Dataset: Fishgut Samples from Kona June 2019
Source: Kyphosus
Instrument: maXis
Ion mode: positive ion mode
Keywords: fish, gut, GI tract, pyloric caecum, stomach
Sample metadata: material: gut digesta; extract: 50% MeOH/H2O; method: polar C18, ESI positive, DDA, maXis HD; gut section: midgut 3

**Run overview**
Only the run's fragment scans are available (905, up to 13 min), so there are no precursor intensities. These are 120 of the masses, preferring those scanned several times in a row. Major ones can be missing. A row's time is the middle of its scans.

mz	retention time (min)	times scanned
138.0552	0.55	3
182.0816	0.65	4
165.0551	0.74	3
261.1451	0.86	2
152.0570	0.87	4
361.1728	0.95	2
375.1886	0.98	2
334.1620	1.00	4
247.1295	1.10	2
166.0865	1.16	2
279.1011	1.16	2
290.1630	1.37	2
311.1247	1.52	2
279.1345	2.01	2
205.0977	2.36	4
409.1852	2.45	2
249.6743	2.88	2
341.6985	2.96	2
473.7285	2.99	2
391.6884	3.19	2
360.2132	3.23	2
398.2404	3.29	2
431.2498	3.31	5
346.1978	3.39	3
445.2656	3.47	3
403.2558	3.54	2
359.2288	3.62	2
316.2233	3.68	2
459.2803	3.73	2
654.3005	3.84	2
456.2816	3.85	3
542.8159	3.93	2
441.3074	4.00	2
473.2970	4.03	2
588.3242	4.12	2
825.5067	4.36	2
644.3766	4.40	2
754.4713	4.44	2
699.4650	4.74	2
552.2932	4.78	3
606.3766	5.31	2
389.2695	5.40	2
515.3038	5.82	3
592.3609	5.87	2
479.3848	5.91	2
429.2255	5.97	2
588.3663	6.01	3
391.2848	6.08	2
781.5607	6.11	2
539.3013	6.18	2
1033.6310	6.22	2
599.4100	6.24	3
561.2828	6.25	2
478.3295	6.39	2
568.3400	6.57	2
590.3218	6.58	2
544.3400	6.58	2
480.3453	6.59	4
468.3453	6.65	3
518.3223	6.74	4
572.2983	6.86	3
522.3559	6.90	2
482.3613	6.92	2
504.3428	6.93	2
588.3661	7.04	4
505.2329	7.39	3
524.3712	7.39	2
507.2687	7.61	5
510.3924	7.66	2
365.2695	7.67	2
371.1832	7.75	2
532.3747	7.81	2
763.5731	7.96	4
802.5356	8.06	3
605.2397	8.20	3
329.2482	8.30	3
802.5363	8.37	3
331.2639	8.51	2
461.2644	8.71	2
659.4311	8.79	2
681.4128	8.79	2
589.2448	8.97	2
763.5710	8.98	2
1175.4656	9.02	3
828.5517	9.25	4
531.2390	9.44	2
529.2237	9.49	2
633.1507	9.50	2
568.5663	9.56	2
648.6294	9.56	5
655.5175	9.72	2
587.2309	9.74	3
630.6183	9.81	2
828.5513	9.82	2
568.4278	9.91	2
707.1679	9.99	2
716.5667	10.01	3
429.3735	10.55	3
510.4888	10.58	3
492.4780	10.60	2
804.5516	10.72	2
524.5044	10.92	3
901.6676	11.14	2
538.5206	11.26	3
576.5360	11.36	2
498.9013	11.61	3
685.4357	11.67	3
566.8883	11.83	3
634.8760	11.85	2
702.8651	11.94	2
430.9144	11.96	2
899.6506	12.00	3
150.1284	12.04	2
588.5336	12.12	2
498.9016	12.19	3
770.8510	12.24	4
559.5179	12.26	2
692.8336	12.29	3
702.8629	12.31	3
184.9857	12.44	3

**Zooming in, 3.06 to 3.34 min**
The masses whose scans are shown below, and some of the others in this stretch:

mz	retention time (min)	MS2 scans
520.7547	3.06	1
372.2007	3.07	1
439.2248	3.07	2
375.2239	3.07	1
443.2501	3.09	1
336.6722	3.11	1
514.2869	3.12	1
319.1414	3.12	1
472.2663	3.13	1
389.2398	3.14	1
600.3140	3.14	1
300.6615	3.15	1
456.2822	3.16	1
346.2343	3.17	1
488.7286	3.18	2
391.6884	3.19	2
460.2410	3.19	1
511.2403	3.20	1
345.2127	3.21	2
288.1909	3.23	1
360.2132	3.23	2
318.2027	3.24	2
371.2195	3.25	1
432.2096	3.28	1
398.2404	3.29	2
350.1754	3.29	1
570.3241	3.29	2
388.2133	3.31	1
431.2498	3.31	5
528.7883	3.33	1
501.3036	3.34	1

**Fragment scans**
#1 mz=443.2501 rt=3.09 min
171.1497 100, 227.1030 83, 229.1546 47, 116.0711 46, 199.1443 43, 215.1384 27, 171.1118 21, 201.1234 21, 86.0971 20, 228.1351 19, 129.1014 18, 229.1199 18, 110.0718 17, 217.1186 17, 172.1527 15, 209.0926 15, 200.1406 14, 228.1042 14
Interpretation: Ion C20H35N4O7+, likely [M+H]+ of C20H34N4O7; structure open. (p = 0.94). Class: Carboxylic acids and derivatives.
Possible structures for C20H34N4O7 [M+H]+ (probability): CC(C)C(N)C(=O)NC(C(=O)NC(CCC(=O)O)C(=O)N1CCCC1C(=O)O)C(C)C (in silico) (0.15); CCC(C)C(NC(=O)C(C)(C)N)C(=O)NC(CCC(=O)O)C(=O)N1CCCC1C(=O)O (in silico) (0.04); something else (0.81)
Assigned peaks: 229.1546 C11H21N2O3+; 229.1199 C10H17N2O4+; 228.1351 C10H18N3O3+; 227.1030 C10H15N2O4+; 217.1186 C9H17N2O4+; 215.1384 C10H19N2O3+; 209.0926 C10H13N2O3+; 201.1234 C9H17N2O3+; 200.1406 C9H18N3O2+; 199.1443 C10H19N2O2+; 171.1497 C9H19N2O+; 116.0711 C5H10NO2+; 110.0718 C5H8N3+; 86.0971 C5H12N+

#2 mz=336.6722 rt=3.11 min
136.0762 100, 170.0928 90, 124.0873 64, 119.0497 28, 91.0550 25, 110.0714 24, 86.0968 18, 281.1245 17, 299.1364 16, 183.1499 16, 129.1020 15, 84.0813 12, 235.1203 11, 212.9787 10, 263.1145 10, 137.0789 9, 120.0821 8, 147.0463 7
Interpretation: Fragments with one fitting formula: 136.0762 C8H10NO+, 110.0714 C5H8N3+, 91.0550 C7H7+, 86.0968 C5H12N+, 84.0813 C5H10N+. Commonly read as 136.0762 (tyrosine immonium), 110.0714 (histidine immonium), 91.0550 (benzyl or tropylium), though other structures fit. Formula: undetermined. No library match.

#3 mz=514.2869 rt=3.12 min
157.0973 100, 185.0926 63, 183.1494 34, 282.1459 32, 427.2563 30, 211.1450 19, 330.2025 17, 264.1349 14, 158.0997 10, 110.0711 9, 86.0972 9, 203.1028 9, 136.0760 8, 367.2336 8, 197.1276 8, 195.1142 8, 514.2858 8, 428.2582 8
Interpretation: Ion C23H40N5O8+, likely [M+H]+ of C23H39N5O8; structure open. (p = 0.79).
Possible structures for C23H39N5O8 [M+H]+ (probability): CCC(C)C(NC(=O)C1CCCN1C(=O)C1CCCN1C(=O)C(N)CO)C(=O)NC(C(=O)O)C(C)O (in silico) (0.10); CC(C)CC(NC(=O)C1CCCN1C(=O)C1CCCN1C(=O)C(N)CO)C(=O)NC(C(=O)O)C(C)O (in silico) (0.06); something else (0.84)
Assigned peaks: 514.2858 C23H40N5O8+ (precursor); 427.2563 C20H35N4O6+ (loss of C3H5NO2); 330.2025 C15H28N3O5+; 282.1459 C13H20N3O4+; 264.1349 C13H18N3O3+; 211.1450 C11H19N2O2+; 203.1028 C8H15N2O4+; 195.1142 C10H15N2O2+; 185.0926 C8H13N2O3+; 183.1494 C10H19N2O+; 157.0973 C7H13N2O2+; 136.0760 C8H10NO+; 110.0711 C5H8N3+; 86.0972 C5H12N+

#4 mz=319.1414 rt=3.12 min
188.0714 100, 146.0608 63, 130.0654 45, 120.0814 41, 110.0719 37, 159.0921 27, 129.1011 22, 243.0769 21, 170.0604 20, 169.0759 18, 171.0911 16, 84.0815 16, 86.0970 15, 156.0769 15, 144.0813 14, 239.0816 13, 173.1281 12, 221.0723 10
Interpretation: Likely Asn-Trp, NC(=O)CC(N)C(=O)NC(Cc1c[nH]c2ccccc12)C(=O)O or a close isomer (C15H18N4O4, [M+H]+). (p = 0.72).
Assigned peaks: 243.0769 C13H11N2O3+ (loss of C2H8N2O); 239.0816 C14H11N2O2+; 221.0723 C14H9N2O+; 188.0714 C11H10NO2+; 171.0911 C11H11N2+; 170.0604 C11H8NO+; 169.0759 C11H9N2+; 159.0921 C10H11N2+; 156.0769 C6H10N3O2+; 146.0608 C9H8NO+; 144.0813 C10H10N+; 130.0654 C9H8N+; 120.0814 C8H10N+; 110.0719 C5H8N3+; 86.0970 C5H12N+; 84.0815 C5H10N+

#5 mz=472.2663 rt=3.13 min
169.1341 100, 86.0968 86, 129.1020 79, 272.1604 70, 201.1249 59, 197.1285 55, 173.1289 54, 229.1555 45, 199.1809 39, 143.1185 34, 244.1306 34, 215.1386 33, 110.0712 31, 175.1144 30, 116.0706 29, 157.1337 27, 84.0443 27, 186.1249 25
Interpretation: Fragments with one fitting formula: 173.1289 C8H17N2O2+, 169.1341 C9H17N2O+, 143.1185 C7H15N2O+, 116.0706 C5H10NO2+, 110.0712 C5H8N3+, 86.0968 C5H12N+, 84.0443 C4H6NO+. Commonly read as 110.0712 (histidine immonium), 86.0968 (leucine or isoleucine immonium), 84.0443 (glutamate or glutamine fragment), though other structures fit. Ranked ion formulas (unconfirmed): C22H38N3O8+, score 0.21. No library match.

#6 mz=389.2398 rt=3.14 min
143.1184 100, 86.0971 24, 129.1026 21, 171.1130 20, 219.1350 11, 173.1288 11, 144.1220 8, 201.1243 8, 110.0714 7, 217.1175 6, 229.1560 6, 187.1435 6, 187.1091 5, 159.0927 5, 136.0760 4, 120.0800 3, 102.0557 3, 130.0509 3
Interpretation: Ion C17H33N4O6+, likely [M+H]+ of C17H32N4O6; structure open. (p = 0.98).
Assigned peaks: 229.1560 C11H21N2O3+; 219.1350 C9H19N2O4+; 201.1243 C9H17N2O3+; 187.1435 C9H19N2O2+; 187.1091 C8H15N2O3+; 173.1288 C8H17N2O2+; 171.1130 C8H15N2O2+; 159.0927 C10H11N2+; 143.1184 C7H15N2O+; 136.0760 C8H10NO+; 129.1026 C6H13N2O+; 110.0714 C5H8N3+; 86.0971 C5H12N+

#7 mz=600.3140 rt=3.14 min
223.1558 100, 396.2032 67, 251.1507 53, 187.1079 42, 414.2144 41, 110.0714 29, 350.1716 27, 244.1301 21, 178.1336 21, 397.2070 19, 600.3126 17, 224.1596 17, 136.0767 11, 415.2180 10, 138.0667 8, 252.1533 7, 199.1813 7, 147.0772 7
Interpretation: Ion C29H42N7O7+, likely [M+H]+ of C29H41N7O7; structure open. (p = 0.94).
Possible structures for C29H41N7O7 [M+H]+ (probability): CCC(C)C(NC(=O)C(N)Cc1cnc[nH]1)C(=O)NC(Cc1ccc(O)cc1)C(=O)N1CCCC1C(=O)NC(C)C(=O)O (in silico) (0.10); CC(C)CC(NC(=O)C(N)Cc1cnc[nH]1)C(=O)NC(Cc1ccc(O)cc1)C(=O)N1CCCC1C(=O)NC(C)C(=O)O (in silico) (0.04); something else (0.86)
Assigned peaks: 600.3126 C29H42N7O7+ (precursor); 414.2144 C21H28N5O4+; 223.1558 C11H19N4O+; 199.1813 C11H23N2O+; 187.1079 C8H15N2O3+; 178.1336 C10H16N3+; 147.0772 C5H11N2O3+; 138.0667 C6H8N3O+; 136.0767 C8H10NO+; 110.0714 C5H8N3+

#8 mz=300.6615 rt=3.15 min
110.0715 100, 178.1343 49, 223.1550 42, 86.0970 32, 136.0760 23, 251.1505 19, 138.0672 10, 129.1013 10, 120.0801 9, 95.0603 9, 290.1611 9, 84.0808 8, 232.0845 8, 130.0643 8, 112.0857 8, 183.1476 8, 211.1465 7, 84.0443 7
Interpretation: Fragments with one fitting formula: 95.0603 C5H7N2+, 86.0970 C5H12N+, 84.0808 C5H10N+, 84.0443 C4H6NO+. Commonly read as 86.0970 (leucine or isoleucine immonium), though other structures fit. Formula: undetermined. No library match.

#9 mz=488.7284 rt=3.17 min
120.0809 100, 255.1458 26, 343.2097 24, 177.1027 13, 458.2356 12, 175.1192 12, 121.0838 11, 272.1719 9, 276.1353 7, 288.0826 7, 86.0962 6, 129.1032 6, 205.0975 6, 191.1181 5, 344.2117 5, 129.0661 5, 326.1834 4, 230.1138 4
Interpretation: Fragments with one fitting formula: 129.1032 C6H13N2O+, 120.0809 C8H10N+, 86.0962 C5H12N+. Commonly read as 120.0809 (phenylalanine immonium), though other structures fit. Formula: undetermined. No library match.

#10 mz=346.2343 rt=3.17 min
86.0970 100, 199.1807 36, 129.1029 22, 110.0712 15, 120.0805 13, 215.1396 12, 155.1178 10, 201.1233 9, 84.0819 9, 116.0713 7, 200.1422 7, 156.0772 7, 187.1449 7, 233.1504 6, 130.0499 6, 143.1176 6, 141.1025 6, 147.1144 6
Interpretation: Ion C16H32N3O5+, likely [M+H]+ of C16H31N3O5; structure open. (p = 0.96). Class: Polypeptides.
Assigned peaks: 233.1504 C10H21N2O4+; 215.1396 C10H19N2O3+; 201.1233 C9H17N2O3+; 199.1807 C11H23N2O+; 187.1449 C9H19N2O2+; 156.0772 C6H10N3O2+; 155.1178 C8H15N2O+; 143.1176 C7H15N2O+; 141.1025 C7H13N2O+; 130.0499 C5H8NO3+; 129.1029 C6H13N2O+; 120.0805 C8H10N+; 116.0713 C5H10NO2+; 110.0712 C5H8N3+; 86.0970 C5H12N+; 84.0819 C5H10N+

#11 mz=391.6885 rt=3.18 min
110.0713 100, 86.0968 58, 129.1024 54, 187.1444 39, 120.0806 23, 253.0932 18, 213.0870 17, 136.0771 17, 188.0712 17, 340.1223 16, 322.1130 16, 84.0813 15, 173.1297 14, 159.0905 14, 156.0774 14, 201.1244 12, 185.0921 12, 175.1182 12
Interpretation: Fragments with one fitting formula: 120.0806 C8H10N+, 110.0713 C5H8N3+, 86.0968 C5H12N+, 84.0813 C5H10N+. Commonly read as 120.0806 (phenylalanine immonium), 110.0713 (histidine immonium), 86.0968 (leucine or isoleucine immonium), though other structures fit. Formula: undetermined. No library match.

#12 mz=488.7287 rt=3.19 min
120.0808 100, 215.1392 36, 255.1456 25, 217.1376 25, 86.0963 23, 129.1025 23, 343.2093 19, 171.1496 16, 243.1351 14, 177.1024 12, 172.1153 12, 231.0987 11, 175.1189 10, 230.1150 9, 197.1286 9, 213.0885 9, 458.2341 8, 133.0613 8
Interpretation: Fragments with one fitting formula: 171.1496 C9H19N2O+, 129.1025 C6H13N2O+, 120.0808 C8H10N+, 86.0963 C5H12N+. Commonly read as 120.0808 (phenylalanine immonium), 86.0963 (leucine or isoleucine immonium), though other structures fit. Formula: undetermined. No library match.

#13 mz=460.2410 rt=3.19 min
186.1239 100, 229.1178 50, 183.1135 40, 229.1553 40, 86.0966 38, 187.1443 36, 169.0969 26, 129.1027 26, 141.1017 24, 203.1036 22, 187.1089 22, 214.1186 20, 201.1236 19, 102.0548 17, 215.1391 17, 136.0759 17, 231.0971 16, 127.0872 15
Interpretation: Best ion formula, uncertain: C19H34N5O8+. The call may need more than this one scan. (p = 0.56).
Assigned peaks: 231.0971 C9H15N2O5+; 229.1553 C11H21N2O3+; 229.1178 C10H17N2O4+; 215.1391 C10H19N2O3+; 214.1186 C9H16N3O3+; 203.1036 C8H15N2O4+; 201.1236 C9H17N2O3+; 187.1443 C9H19N2O2+; 187.1089 C8H15N2O3+; 186.1239 C8H16N3O2+; 183.1135 C9H15N2O2+; 169.0969 C8H13N2O2+; 141.1017 C7H13N2O+; 136.0759 C8H10NO+; 129.1027 C6H13N2O+; 127.0872 C6H11N2O+; 102.0548 C4H8NO2+; 86.0966 C5H12N+

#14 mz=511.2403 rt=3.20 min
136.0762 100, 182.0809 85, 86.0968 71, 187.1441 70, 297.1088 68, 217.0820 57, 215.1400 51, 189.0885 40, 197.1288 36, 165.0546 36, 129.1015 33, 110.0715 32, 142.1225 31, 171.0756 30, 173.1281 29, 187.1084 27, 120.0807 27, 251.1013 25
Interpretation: Ion C23H35N4O9+, likely [M+H]+ of C23H34N4O9; structure open. (p = 0.92). Class: Polypeptides.
Possible structures for C23H34N4O9 [M+H]+ (probability): CC(C)CC(N)C(=O)NC(C(=O)NC(CC(=O)O)C(=O)NC(Cc1ccc(O)cc1)C(=O)O)C(C)O (in silico) (0.14); CCC(C)C(N)C(=O)NC(C(=O)NC(CC(=O)O)C(=O)NC(Cc1ccc(O)cc1)C(=O)O)C(C)O (in silico) (0.05); something else (0.81)
Assigned peaks: 297.1088 C13H17N2O6+; 217.0820 C8H13N2O5+; 215.1400 C10H19N2O3+; 197.1288 C10H17N2O2+; 187.1441 C9H19N2O2+; 187.1084 C8H15N2O3+; 182.0809 C9H12NO3+; 173.1281 C8H17N2O2+; 165.0546 C9H9O3+; 142.1225 C8H16NO+; 136.0762 C8H10NO+; 120.0807 C8H10N+; 110.0715 C5H8N3+; 86.0968 C5H12N+

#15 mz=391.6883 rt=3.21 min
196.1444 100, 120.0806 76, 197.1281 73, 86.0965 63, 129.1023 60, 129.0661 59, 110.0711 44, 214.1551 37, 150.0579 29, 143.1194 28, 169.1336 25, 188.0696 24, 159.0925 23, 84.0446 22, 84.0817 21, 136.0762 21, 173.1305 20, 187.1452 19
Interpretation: Fragments with one fitting formula: 159.0925 C10H11N2+, 136.0762 C8H10NO+, 129.0661 C5H9N2O2+, 120.0806 C8H10N+, 110.0711 C5H8N3+, 86.0965 C5H12N+, 84.0817 C5H10N+, 84.0446 C4H6NO+. Commonly read as 159.0925 (tryptophan immonium), 136.0762 (tyrosine immonium), 120.0806 (phenylalanine immonium), though other structures fit. Formula: undetermined. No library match.

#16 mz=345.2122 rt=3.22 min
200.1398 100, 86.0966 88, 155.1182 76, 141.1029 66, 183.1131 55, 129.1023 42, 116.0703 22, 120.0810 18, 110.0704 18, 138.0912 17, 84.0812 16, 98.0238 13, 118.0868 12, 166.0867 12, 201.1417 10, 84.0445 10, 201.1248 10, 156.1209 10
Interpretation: Ion C15H29N4O5+, likely [M+H]+ of C15H28N4O5; structure open. (p = 0.98).
Possible structures for C15H28N4O5 [M+H]+ (probability): Asn-Leu-Val, CC(C)CC(NC(=O)C(N)CC(N)=O)C(=O)NC(C(=O)O)C(C)C (0.15); Asn-Ile-Val, CCC(C)C(NC(=O)C(N)CC(N)=O)C(=O)NC(C(=O)O)C(C)C (0.11); something else (0.74)
Assigned peaks: 201.1248 C9H17N2O3+; 200.1398 C9H18N3O2+; 183.1131 C9H15N2O2+; 166.0867 C9H12NO2+; 155.1182 C8H15N2O+; 141.1029 C7H13N2O+; 138.0912 C8H12NO+; 129.1023 C6H13N2O+; 120.0810 C8H10N+; 118.0868 C5H12NO2+; 116.0703 C5H10NO2+; 98.0238 C4H4NO2+; 86.0966 C5H12N+; 84.0812 C5H10N+; 84.0445 C4H6NO+

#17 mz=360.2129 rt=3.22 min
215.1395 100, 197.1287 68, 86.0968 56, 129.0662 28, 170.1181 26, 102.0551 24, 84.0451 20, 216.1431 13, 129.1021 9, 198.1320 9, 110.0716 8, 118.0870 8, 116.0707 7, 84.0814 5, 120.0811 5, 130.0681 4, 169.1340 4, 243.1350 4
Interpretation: Ion C16H30N3O6+, likely [M+H]+ of C16H29N3O6; structure open. (p = 0.99).
Possible structures for C16H29N3O6 [M+H]+ (probability): Glu-Ile-Val, CCC(C)C(NC(=O)C(N)CCC(=O)O)C(=O)NC(C(=O)O)C(C)C (0.12); Glu-Leu-Val, CC(C)CC(NC(=O)C(N)CCC(=O)O)C(=O)NC(C(=O)O)C(C)C (0.08); something else (0.80)
Assigned peaks: 215.1395 C10H19N2O3+; 197.1287 C10H17N2O2+; 170.1181 C9H16NO2+; 169.1340 C9H17N2O+; 129.1021 C6H13N2O+; 129.0662 C5H9N2O2+; 120.0811 C8H10N+; 118.0870 C5H12NO2+; 116.0707 C5H10NO2+; 110.0716 C5H8N3+; 102.0551 C4H8NO2+; 86.0968 C5H12N+; 84.0814 C5H10N+; 84.0451 C4H6NO+

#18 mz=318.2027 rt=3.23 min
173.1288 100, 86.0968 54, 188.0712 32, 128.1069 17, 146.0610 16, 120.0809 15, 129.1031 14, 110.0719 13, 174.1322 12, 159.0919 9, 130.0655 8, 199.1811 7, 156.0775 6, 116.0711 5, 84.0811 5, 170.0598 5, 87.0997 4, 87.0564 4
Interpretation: Ion C14H28N3O5+, likely [M+H]+ of C14H27N3O5; structure open. (p = 0.95).
Possible structures for C14H27N3O5 [M+H]+ (probability): Ser-Ile-Val, CCC(C)C(NC(=O)C(N)CO)C(=O)NC(C(=O)O)C(C)C (0.07); Ser-Leu-Val, CC(C)CC(NC(=O)C(N)CO)C(=O)NC(C(=O)O)C(C)C (0.05); Leu-Ser-Val, CC(C)CC(N)C(=O)NC(CO)C(=O)NC(C(=O)O)C(C)C (0.03); something else (0.85)
Assigned peaks: 199.1811 C11H23N2O+; 173.1288 C8H17N2O2+; 170.0598 C11H8NO+; 159.0919 C10H11N2+; 156.0775 C6H10N3O2+; 146.0610 C9H8NO+; 130.0655 C9H8N+; 129.1031 C6H13N2O+; 128.1069 C7H14NO+; 120.0809 C8H10N+; 116.0711 C5H10NO2+; 110.0719 C5H8N3+; 86.0968 C5H12N+; 84.0811 C5H10N+

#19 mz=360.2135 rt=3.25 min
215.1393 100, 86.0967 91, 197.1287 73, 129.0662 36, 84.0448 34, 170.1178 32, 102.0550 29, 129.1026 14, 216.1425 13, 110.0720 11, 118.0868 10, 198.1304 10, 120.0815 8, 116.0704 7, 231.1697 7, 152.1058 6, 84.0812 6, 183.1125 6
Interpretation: Ion C16H30N3O6+, likely [M+H]+ of C16H29N3O6; structure open. (p = 0.99).
Possible structures for C16H29N3O6 [M+H]+ (probability): Glu-Ile-Val, CCC(C)C(NC(=O)C(N)CCC(=O)O)C(=O)NC(C(=O)O)C(C)C (0.12); Glu-Leu-Val, CC(C)CC(NC(=O)C(N)CCC(=O)O)C(=O)NC(C(=O)O)C(C)C (0.08); something else (0.80)
Assigned peaks: 231.1697 C11H23N2O3+; 215.1393 C10H19N2O3+; 197.1287 C10H17N2O2+; 183.1125 C9H15N2O2+; 170.1178 C9H16NO2+; 129.1026 C6H13N2O+; 129.0662 C5H9N2O2+; 120.0815 C8H10N+; 118.0868 C5H12NO2+; 116.0704 C5H10NO2+; 110.0720 C5H8N3+; 102.0550 C4H8NO2+; 86.0967 C5H12N+; 84.0812 C5H10N+; 84.0448 C4H6NO+

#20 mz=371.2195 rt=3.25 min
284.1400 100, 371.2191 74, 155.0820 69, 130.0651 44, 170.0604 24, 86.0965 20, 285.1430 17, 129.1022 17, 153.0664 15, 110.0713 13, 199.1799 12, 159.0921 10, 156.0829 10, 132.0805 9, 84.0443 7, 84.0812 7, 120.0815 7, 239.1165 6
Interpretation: Best ion formula, uncertain: C19H27N6O2+. (p = 0.65).
Assigned peaks: 371.2191 C19H27N6O2+ (precursor); 284.1400 C16H18N3O2+ (loss of C3H9N3); 170.0604 C11H8NO+; 159.0921 C10H11N2+; 155.0820 C7H11N2O2+; 153.0664 C7H9N2O2+; 132.0805 C9H10N+; 130.0651 C9H8N+; 129.1022 C6H13N2O+; 120.0815 C8H10N+; 110.0713 C5H8N3+; 86.0965 C5H12N+; 84.0812 C5H10N+; 84.0443 C4H6NO+

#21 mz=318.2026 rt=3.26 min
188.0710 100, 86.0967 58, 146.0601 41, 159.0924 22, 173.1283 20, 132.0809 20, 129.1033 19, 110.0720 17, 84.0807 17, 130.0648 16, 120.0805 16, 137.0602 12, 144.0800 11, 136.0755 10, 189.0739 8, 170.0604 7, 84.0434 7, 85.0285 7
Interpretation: Ion C14H28N3O5+, likely [M+H]+ of C14H27N3O5; structure open. This scan alone may not settle the call. (p = 0.91).
Possible structures for C14H27N3O5 [M+H]+ (probability): Ser-Ile-Val, CCC(C)C(NC(=O)C(N)CO)C(=O)NC(C(=O)O)C(C)C (0.06); Ser-Leu-Val, CC(C)CC(NC(=O)C(N)CO)C(=O)NC(C(=O)O)C(C)C (0.05); Leu-Ser-Val, CC(C)CC(N)C(=O)NC(CO)C(=O)NC(C(=O)O)C(C)C (0.03); something else (0.86)
Assigned peaks: 173.1283 C8H17N2O2+; 170.0604 C11H8NO+; 159.0924 C10H11N2+; 146.0601 C9H8NO+; 137.0602 C8H9O2+; 136.0755 C8H10NO+; 132.0809 C9H10N+; 130.0648 C9H8N+; 129.1033 C6H13N2O+; 120.0805 C8H10N+; 110.0720 C5H8N3+; 86.0967 C5H12N+; 85.0285 C4H5O2+; 84.0807 C5H10N+

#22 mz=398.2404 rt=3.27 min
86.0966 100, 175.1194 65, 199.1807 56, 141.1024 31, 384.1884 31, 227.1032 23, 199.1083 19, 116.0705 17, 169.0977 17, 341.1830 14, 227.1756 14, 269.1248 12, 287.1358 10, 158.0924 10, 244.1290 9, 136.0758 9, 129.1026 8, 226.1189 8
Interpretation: Fragments with one fitting formula: 169.0977 C8H13N2O2+, 158.0924 C6H12N3O2+, 129.1026 C6H13N2O+, 116.0705 C5H10NO2+, 86.0966 C5H12N+. Commonly read as 86.0966 (leucine or isoleucine immonium), though other structures fit. Ranked ion formulas (unconfirmed): C18H32N5O5+, score 0.17. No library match.

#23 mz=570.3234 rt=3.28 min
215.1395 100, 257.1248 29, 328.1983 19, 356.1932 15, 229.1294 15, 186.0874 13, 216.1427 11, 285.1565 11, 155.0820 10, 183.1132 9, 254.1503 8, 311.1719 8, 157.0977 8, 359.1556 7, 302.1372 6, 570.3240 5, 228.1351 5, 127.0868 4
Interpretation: Ion C25H44N7O8+, likely [M+H]+ of C25H43N7O8; structure open. (p = 0.73). Class: Polypeptides.
Assigned peaks: 570.3240 C25H44N7O8+ (precursor); 356.1932 C15H26N5O5+; 302.1372 C13H16N7O2+; 254.1503 C12H20N3O3+; 229.1294 C9H17N4O3+; 228.1351 C10H18N3O3+; 215.1395 C10H19N2O3+; 186.0874 C7H12N3O3+; 183.1132 C9H15N2O2+; 157.0977 C7H13N2O2+; 155.0820 C7H11N2O2+; 127.0868 C6H11N2O+

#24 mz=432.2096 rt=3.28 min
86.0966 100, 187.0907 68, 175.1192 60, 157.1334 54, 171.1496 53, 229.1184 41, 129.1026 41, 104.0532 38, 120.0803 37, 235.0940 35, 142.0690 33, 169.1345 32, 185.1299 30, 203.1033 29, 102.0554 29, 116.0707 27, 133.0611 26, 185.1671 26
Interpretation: Fragments with one fitting formula: 169.1345 C9H17N2O+, 129.1026 C6H13N2O+, 120.0803 C8H10N+, 116.0707 C5H10NO2+, 102.0554 C4H8NO2+, 86.0966 C5H12N+. Commonly read as 120.0803 (phenylalanine immonium), 86.0966 (leucine or isoleucine immonium), though other structures fit. Formula: undetermined. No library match.

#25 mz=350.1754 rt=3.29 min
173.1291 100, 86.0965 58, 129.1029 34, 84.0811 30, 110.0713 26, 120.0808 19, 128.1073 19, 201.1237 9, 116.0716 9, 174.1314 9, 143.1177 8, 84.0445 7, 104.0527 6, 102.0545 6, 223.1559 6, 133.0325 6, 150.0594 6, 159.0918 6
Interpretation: Ion C14H28N3O5S+, likely [M+H]+ of C14H27N3O5S; structure open. (p = 0.96).
Possible structures for C14H27N3O5S [M+H]+ (probability): Ser-Leu-Met, CSCCC(NC(=O)C(CC(C)C)NC(=O)C(N)CO)C(=O)O (0.06); Ser-Ile-Met, CCC(C)C(NC(=O)C(N)CO)C(=O)NC(CCSC)C(=O)O (0.05); something else (0.89)
Assigned peaks: 201.1237 C9H17N2O3+; 173.1291 C8H17N2O2+; 159.0918 C10H11N2+; 150.0594 C5H12NO2S+; 143.1177 C7H15N2O+; 133.0325 C5H9O2S+; 129.1029 C6H13N2O+; 128.1073 C7H14NO+; 120.0808 C8H10N+; 116.0716 C5H10NO2+; 110.0713 C5H8N3+; 104.0527 C4H10NS+; 102.0545 C4H8NO2+; 86.0965 C5H12N+; 84.0811 C5H10N+; 84.0445 C4H6NO+

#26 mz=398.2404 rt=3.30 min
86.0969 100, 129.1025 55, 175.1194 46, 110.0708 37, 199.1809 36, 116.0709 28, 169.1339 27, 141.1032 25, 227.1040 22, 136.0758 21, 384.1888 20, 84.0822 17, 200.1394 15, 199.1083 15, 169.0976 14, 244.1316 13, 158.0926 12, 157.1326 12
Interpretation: Fragments with one fitting formula: 169.0976 C8H13N2O2+, 158.0926 C6H12N3O2+, 141.1032 C7H13N2O+, 129.1025 C6H13N2O+, 116.0709 C5H10NO2+, 110.0708 C5H8N3+, 86.0969 C5H12N+. Commonly read as 110.0708 (histidine immonium), 86.0969 (leucine or isoleucine immonium), though other structures fit. Ranked ion formulas (unconfirmed): C18H32N5O5+, score 0.13. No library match.

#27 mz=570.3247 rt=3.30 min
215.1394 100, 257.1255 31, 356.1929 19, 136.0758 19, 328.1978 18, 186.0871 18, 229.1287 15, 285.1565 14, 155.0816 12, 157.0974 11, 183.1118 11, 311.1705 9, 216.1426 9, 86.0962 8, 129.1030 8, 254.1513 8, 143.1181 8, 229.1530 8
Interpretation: Ion C25H44N7O8+, likely [M+H]+ of C25H43N7O8; structure open. (p = 0.71).
Assigned peaks: 356.1929 C15H26N5O5+; 257.1255 C10H17N4O4+; 254.1513 C12H20N3O3+; 229.1287 C7H15N7O2+•; 215.1394 C10H19N2O3+; 186.0871 C7H12N3O3+; 183.1118 C7H13N5O+•; 157.0974 C7H13N2O2+; 155.0816 C7H11N2O2+; 143.1181 C7H15N2O+; 136.0758 C8H10NO+; 129.1030 C6H13N2O+; 86.0962 C5H12N+

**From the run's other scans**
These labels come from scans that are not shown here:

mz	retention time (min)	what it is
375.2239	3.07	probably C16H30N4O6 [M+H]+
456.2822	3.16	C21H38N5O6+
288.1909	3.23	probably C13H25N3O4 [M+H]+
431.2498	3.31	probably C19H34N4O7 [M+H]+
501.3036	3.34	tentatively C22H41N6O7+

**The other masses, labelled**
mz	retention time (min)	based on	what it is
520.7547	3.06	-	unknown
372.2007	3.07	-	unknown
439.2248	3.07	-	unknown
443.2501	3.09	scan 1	probably C20H34N4O7 [M+H]+
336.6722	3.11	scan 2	unknown
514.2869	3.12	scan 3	probably C23H39N5O8 [M+H]+
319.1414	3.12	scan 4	likely Asn-Trp or an isomer, C15H18N4O4 [M+H]+
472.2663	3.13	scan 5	unknown
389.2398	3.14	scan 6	probably C17H32N4O6 [M+H]+
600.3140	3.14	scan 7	probably C29H41N7O7 [M+H]+
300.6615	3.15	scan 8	unknown
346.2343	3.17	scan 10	probably C16H31N3O5 [M+H]+
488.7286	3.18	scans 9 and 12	unknown
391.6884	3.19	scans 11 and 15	unknown
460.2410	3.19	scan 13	tentatively C19H34N5O8+
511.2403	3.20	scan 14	probably C23H34N4O9 [M+H]+
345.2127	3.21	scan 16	probably C15H28N4O5 [M+H]+
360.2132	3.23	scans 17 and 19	probably C16H29N3O6 [M+H]+
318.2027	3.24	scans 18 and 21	probably C14H27N3O5 [M+H]+
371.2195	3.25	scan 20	tentatively C19H27N6O2+
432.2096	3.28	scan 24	unknown
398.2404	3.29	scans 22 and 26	unknown
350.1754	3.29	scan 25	probably C14H27N3O5S [M+H]+
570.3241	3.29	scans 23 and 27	probably C25H43N7O8 [M+H]+
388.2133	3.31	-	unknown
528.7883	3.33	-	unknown